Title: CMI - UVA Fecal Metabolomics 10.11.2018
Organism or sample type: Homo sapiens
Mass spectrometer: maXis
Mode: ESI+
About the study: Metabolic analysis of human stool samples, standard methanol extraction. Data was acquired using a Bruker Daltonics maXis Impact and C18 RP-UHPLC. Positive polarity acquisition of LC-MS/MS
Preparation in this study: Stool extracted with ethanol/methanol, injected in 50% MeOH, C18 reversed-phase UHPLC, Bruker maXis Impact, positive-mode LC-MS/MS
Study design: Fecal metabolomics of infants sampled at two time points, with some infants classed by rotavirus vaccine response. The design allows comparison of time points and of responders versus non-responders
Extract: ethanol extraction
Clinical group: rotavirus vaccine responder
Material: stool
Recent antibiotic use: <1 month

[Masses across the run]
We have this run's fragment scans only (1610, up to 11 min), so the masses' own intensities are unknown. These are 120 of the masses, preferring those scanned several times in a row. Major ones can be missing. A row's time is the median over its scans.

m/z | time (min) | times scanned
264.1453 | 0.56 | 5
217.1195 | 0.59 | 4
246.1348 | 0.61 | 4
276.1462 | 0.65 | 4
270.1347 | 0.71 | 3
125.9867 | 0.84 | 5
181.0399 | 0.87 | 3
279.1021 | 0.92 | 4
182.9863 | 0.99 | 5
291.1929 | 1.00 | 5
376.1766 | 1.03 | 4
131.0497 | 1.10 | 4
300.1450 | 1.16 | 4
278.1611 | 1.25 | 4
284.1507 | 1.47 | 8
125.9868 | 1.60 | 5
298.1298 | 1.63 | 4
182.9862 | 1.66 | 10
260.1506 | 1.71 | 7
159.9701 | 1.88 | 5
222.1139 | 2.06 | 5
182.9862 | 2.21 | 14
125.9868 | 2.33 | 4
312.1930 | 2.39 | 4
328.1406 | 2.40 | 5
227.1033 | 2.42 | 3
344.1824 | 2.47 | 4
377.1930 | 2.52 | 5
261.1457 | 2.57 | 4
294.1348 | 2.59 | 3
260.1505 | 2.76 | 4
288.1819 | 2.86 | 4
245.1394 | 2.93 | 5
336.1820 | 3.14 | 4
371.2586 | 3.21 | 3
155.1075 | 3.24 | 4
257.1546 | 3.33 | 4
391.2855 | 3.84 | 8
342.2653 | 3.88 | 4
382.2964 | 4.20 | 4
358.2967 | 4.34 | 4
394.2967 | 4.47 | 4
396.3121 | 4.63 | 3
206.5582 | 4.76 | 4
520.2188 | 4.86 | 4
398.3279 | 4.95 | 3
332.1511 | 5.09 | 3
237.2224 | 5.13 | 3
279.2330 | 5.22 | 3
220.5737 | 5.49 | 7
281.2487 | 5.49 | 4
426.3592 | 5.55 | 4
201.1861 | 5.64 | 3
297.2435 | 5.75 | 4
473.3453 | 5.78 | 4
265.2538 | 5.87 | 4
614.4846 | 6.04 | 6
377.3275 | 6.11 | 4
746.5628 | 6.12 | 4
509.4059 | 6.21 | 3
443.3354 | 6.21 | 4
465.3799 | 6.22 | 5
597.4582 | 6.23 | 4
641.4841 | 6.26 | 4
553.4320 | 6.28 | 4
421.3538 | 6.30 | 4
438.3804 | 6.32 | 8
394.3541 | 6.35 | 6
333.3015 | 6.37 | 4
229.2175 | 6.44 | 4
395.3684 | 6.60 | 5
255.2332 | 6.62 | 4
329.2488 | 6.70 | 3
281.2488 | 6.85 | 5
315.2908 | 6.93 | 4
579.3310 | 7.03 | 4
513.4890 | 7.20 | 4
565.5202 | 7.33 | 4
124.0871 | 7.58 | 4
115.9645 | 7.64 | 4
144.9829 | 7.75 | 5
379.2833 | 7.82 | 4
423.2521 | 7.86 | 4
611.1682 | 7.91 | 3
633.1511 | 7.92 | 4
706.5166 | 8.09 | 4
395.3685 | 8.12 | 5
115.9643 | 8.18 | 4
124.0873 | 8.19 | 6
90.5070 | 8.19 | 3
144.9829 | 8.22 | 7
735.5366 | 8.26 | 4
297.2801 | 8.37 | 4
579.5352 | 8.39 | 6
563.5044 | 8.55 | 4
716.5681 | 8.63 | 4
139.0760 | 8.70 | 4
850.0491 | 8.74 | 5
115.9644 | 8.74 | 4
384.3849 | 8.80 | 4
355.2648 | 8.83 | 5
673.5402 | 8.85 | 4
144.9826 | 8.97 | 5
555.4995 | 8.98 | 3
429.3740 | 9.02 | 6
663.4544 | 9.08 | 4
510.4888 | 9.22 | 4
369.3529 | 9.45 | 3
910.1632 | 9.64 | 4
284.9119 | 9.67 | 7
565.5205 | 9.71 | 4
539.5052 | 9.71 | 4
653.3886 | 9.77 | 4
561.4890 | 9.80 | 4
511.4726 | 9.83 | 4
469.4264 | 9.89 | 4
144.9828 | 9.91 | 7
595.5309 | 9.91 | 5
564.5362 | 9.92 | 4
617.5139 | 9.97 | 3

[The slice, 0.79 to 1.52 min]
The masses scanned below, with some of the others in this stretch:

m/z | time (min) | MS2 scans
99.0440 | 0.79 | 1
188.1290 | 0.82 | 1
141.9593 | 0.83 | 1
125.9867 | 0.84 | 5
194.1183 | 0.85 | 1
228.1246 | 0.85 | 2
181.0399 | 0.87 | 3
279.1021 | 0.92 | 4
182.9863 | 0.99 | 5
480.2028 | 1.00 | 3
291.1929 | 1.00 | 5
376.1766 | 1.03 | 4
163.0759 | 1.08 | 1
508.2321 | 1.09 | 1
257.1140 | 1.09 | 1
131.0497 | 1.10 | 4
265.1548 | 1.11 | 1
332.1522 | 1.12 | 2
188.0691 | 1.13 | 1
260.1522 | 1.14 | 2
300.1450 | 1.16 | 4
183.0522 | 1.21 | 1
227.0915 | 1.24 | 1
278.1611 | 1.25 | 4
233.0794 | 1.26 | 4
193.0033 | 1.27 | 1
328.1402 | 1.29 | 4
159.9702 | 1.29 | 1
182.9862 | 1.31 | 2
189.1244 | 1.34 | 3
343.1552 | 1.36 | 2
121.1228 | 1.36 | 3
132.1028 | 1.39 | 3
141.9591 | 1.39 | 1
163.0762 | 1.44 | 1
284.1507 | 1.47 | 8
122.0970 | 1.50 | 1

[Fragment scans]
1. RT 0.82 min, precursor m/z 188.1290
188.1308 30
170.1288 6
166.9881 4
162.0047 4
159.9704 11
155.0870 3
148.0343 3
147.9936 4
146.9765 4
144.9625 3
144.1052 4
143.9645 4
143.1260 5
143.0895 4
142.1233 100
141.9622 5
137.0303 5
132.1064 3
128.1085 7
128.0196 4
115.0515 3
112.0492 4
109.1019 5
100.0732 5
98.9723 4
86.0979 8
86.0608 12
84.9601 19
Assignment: Likely formula C9H17NO3 ([M+H]+, ion C9H18NO3+). Likely class: Carboxylic acids and derivatives.
Peak assignments: 86.0608: C4H8NO+ (loss of C5H10O2) | 109.1019: C8H13+ (loss of CH5NO3) | 142.1233: C8H16NO+ (loss of CH2O2) | 188.1308: precursor

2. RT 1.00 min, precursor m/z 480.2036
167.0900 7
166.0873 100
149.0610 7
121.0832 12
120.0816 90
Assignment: Fragments with one fitting formula: 166.0873 C9H12NO2+, 120.0816 C8H10N+.

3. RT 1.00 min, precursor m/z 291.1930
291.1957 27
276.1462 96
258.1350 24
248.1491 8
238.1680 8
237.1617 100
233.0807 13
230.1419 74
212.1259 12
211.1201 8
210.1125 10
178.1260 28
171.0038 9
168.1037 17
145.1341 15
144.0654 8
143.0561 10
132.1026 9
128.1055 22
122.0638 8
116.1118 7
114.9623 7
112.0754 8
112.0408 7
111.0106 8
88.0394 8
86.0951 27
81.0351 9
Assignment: The ion is C13H27N2O5+. A better scan would help confirm this. Some main peaks are unassigned, so the spectrum may be mixed.

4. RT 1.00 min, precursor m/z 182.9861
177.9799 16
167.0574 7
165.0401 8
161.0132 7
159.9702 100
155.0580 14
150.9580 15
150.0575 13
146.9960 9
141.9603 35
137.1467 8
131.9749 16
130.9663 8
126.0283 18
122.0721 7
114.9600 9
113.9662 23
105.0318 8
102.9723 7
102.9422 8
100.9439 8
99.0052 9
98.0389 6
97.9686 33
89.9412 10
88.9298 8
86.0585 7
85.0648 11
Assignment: Reads as inorganic or metal-containing ion. A better scan would help confirm this.

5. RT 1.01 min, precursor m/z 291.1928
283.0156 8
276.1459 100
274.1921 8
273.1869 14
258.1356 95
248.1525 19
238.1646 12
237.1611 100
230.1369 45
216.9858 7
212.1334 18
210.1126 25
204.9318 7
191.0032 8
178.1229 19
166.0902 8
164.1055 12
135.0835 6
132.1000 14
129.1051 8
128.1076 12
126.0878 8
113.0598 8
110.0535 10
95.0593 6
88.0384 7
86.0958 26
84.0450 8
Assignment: The ion is C13H27N2O5+. A better scan would help confirm this.

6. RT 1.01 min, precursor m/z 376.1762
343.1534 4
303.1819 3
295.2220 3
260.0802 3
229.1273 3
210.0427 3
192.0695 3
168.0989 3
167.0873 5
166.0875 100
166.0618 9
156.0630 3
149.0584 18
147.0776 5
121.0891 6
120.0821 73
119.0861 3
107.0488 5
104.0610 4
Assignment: Likely formula C20H25NO6 ([M+H]+, ion C20H26NO6+). A better scan would help confirm this.
Peak assignments: 107.0488: C7H7O+ | 120.0821: C8H10N+ | 166.0875: C9H12NO2+

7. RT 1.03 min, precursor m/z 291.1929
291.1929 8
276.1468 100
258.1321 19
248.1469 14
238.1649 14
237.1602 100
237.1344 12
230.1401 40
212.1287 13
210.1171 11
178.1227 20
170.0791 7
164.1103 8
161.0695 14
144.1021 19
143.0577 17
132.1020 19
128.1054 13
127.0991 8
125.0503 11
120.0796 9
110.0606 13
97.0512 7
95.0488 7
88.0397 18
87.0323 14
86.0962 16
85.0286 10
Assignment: Likely formula C13H26N2O5 ([M+H]+, ion C13H27N2O5+). A better scan would help confirm this.
Peak assignments: 85.0286: C4H5O2+ | 86.0962: C5H12N+ | 88.0397: C3H6NO2+ | 95.0488: C6H7O+ | 110.0606: C6H8NO+ | 132.1020: C6H14NO2+ (loss of C7H13NO3) | 144.1021: C7H14NO2+ (loss of C6H13NO3) | 178.1227: C11H16NO+ | 212.1287: C11H18NO3+ | 230.1401: C11H20NO4+ (loss of C2H7NO) | 237.1602: C13H21N2O2+ (loss of 3 H2O) | 291.1929: precursor

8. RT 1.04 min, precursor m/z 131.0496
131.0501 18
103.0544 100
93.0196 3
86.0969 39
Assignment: Mass differences fit CO to 103.0544. Fragments with one fitting formula: 103.0544 C8H7+.

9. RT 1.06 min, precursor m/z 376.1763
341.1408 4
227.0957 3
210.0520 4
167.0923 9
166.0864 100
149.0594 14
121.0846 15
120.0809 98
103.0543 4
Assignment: The ion is C20H26NO6+. Likely class: Carboxylic acids and derivatives. A better scan would help confirm this.
Peak assignments: 120.0809: C8H10N+ | 149.0594: C9H9O2+ | 166.0864: C9H12NO2+

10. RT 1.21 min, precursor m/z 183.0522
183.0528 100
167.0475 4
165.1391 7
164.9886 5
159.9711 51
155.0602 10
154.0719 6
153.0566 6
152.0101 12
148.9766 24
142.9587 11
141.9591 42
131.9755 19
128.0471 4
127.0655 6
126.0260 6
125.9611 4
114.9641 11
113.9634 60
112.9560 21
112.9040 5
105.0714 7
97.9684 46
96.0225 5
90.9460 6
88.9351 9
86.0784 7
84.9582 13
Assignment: Tentative composition C6H7N4O3+. This spectrum alone may not be enough to confirm it. Some main peaks are unassigned, so the spectrum may be mixed.

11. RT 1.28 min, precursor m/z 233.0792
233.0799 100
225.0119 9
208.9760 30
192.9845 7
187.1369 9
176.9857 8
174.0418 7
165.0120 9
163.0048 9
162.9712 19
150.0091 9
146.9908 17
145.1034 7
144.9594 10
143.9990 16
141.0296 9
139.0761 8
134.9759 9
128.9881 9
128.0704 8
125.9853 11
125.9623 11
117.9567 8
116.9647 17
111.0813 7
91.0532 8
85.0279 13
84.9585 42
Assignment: The ion is C11H14NaO4+. This ion alone may not settle the call. Some main peaks are unassigned, so the spectrum may be mixed.

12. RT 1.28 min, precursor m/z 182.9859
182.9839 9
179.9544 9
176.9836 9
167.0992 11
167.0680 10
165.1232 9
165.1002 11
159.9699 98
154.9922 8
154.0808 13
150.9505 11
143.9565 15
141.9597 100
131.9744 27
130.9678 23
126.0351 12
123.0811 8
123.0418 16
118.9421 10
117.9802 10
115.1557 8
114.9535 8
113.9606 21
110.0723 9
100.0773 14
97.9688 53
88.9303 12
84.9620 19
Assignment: Reads as inorganic or metal-containing ion.

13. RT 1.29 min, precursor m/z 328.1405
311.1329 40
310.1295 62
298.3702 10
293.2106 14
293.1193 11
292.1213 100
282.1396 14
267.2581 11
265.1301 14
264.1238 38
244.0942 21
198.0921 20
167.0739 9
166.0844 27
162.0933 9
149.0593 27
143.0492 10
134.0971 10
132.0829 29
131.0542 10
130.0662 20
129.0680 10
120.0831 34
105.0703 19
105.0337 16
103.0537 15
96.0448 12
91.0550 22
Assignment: Likely formula C15H21NO7 ([M+H]+, ion C15H22NO7+).
Chance of each structure for C15H21NO7 [M+H]+: O=CC(NC(Cc1ccccc1)C(=O)O)C(O)C(O)C(O)CO (15%) | other (85%)
Peak assignments: 91.0550: C7H7+ | 96.0448: C5H6NO+ | 103.0537: C8H7+ | 105.0337: C7H5O+ | 105.0703: C8H9+ | 130.0662: C9H8N+ (loss of C6H14O7) | 134.0971: C9H12N+ (loss of C6H10O7) | 143.0492: C10H7O+ | 149.0593: C9H9O2+ (loss of C6H13NO5) | 198.0921: C13H12NO+ | 244.0942: C11H16O6+• | 264.1238: C14H18NO4+ (loss of CH2O2 + H2O) | 310.1295: C15H20NO6+ (loss of H2O)

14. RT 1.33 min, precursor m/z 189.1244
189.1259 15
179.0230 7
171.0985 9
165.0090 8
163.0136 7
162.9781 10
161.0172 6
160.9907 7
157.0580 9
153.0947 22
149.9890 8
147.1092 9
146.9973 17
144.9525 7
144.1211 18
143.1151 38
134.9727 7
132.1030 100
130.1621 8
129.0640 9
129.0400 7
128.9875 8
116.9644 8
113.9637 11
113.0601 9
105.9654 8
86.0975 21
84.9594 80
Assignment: Tentatively Gly-Leu, CC(C)CC(NC(=O)CN)C(=O)O or a related isomer (C8H16N2O3, [M+H]+).

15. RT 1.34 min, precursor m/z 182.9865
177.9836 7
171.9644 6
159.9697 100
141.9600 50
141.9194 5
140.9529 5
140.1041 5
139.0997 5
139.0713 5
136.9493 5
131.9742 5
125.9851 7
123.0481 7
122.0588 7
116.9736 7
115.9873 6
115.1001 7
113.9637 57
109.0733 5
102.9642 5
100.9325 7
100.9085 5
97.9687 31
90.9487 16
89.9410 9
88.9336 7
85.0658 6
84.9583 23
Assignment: Reads as inorganic or metal-containing ion.

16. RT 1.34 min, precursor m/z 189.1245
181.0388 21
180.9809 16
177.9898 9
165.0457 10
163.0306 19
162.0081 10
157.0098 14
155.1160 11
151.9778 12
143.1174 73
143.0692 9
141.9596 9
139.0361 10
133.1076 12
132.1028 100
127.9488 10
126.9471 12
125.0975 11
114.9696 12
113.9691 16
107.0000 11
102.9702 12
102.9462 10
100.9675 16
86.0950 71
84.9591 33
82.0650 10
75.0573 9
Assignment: Likely formula C8H16N2O3 ([M+H]+, ion C8H17N2O3+).

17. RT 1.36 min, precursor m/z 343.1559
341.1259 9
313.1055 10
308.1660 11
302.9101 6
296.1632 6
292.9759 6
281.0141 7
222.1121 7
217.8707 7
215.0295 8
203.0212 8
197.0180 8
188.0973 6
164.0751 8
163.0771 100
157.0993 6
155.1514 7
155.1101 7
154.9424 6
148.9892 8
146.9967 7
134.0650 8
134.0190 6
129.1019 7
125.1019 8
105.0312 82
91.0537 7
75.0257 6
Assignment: The ion is C20H23O5+. Some main peaks are unassigned, so the spectrum may be mixed.

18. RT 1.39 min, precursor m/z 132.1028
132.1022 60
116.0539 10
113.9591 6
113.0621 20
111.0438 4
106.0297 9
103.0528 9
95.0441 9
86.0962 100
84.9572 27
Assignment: Tentatively Leucine, CC(C)CC(N)C(=O)O or a related isomer (C6H13NO2, [M+H]+). A better scan would help confirm this.
Peak assignments: 86.0962: C5H12N+ (loss of CH2O2) | 132.1022: precursor

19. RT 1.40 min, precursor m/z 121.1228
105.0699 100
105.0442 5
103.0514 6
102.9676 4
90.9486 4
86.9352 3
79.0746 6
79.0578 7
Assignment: Tentative composition C6H17O2+. This ion alone may not settle the call. Some main peaks are unassigned, so the spectrum may be mixed.

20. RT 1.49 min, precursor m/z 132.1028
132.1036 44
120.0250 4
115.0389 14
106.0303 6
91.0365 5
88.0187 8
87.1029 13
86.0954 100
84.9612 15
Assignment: The ion is C6H14NO2+. A better scan would help confirm this.

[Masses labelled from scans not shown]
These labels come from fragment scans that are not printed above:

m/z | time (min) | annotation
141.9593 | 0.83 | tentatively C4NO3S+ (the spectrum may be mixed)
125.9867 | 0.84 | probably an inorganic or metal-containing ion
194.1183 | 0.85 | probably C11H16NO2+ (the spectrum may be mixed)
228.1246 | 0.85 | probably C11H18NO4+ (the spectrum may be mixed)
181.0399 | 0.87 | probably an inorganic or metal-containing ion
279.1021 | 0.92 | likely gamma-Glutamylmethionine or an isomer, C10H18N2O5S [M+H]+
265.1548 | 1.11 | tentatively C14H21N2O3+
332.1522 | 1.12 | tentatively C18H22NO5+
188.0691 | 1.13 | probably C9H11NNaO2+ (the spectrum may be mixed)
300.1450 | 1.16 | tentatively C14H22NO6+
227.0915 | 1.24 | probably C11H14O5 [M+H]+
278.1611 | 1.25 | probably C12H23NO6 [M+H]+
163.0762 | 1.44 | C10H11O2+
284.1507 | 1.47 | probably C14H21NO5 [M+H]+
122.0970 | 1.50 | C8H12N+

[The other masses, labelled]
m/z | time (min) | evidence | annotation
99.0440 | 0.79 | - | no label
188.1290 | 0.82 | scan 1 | probably C9H17NO3 [M+H]+
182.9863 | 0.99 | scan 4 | probably an inorganic or metal-containing ion
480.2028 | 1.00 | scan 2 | no label
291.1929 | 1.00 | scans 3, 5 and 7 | probably C13H26N2O5 [M+H]+
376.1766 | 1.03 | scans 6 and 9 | probably C20H25NO6 [M+H]+
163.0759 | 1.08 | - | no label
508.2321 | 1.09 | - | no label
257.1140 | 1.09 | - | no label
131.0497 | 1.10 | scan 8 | no label
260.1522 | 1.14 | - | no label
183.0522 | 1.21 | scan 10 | tentatively C6H7N4O3+ (the spectrum may be mixed)
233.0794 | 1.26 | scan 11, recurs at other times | probably C11H14NaO4+ (the spectrum may be mixed) (perhaps background, or a peak's tail)
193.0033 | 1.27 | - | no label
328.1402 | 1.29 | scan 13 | probably C15H21NO7 [M+H]+
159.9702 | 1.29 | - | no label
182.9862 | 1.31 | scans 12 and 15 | probably an inorganic or metal-containing ion
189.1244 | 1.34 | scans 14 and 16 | tentatively Gly-Leu or an isomer, C8H16N2O3 [M+H]+
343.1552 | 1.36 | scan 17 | probably C20H23O5+ (the spectrum may be mixed)
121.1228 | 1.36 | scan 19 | tentatively C6H17O2+ (the spectrum may be mixed)
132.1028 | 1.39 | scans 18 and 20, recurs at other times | tentatively Leucine or an isomer, C6H13NO2 [M+H]+ (perhaps background, or a peak's tail)
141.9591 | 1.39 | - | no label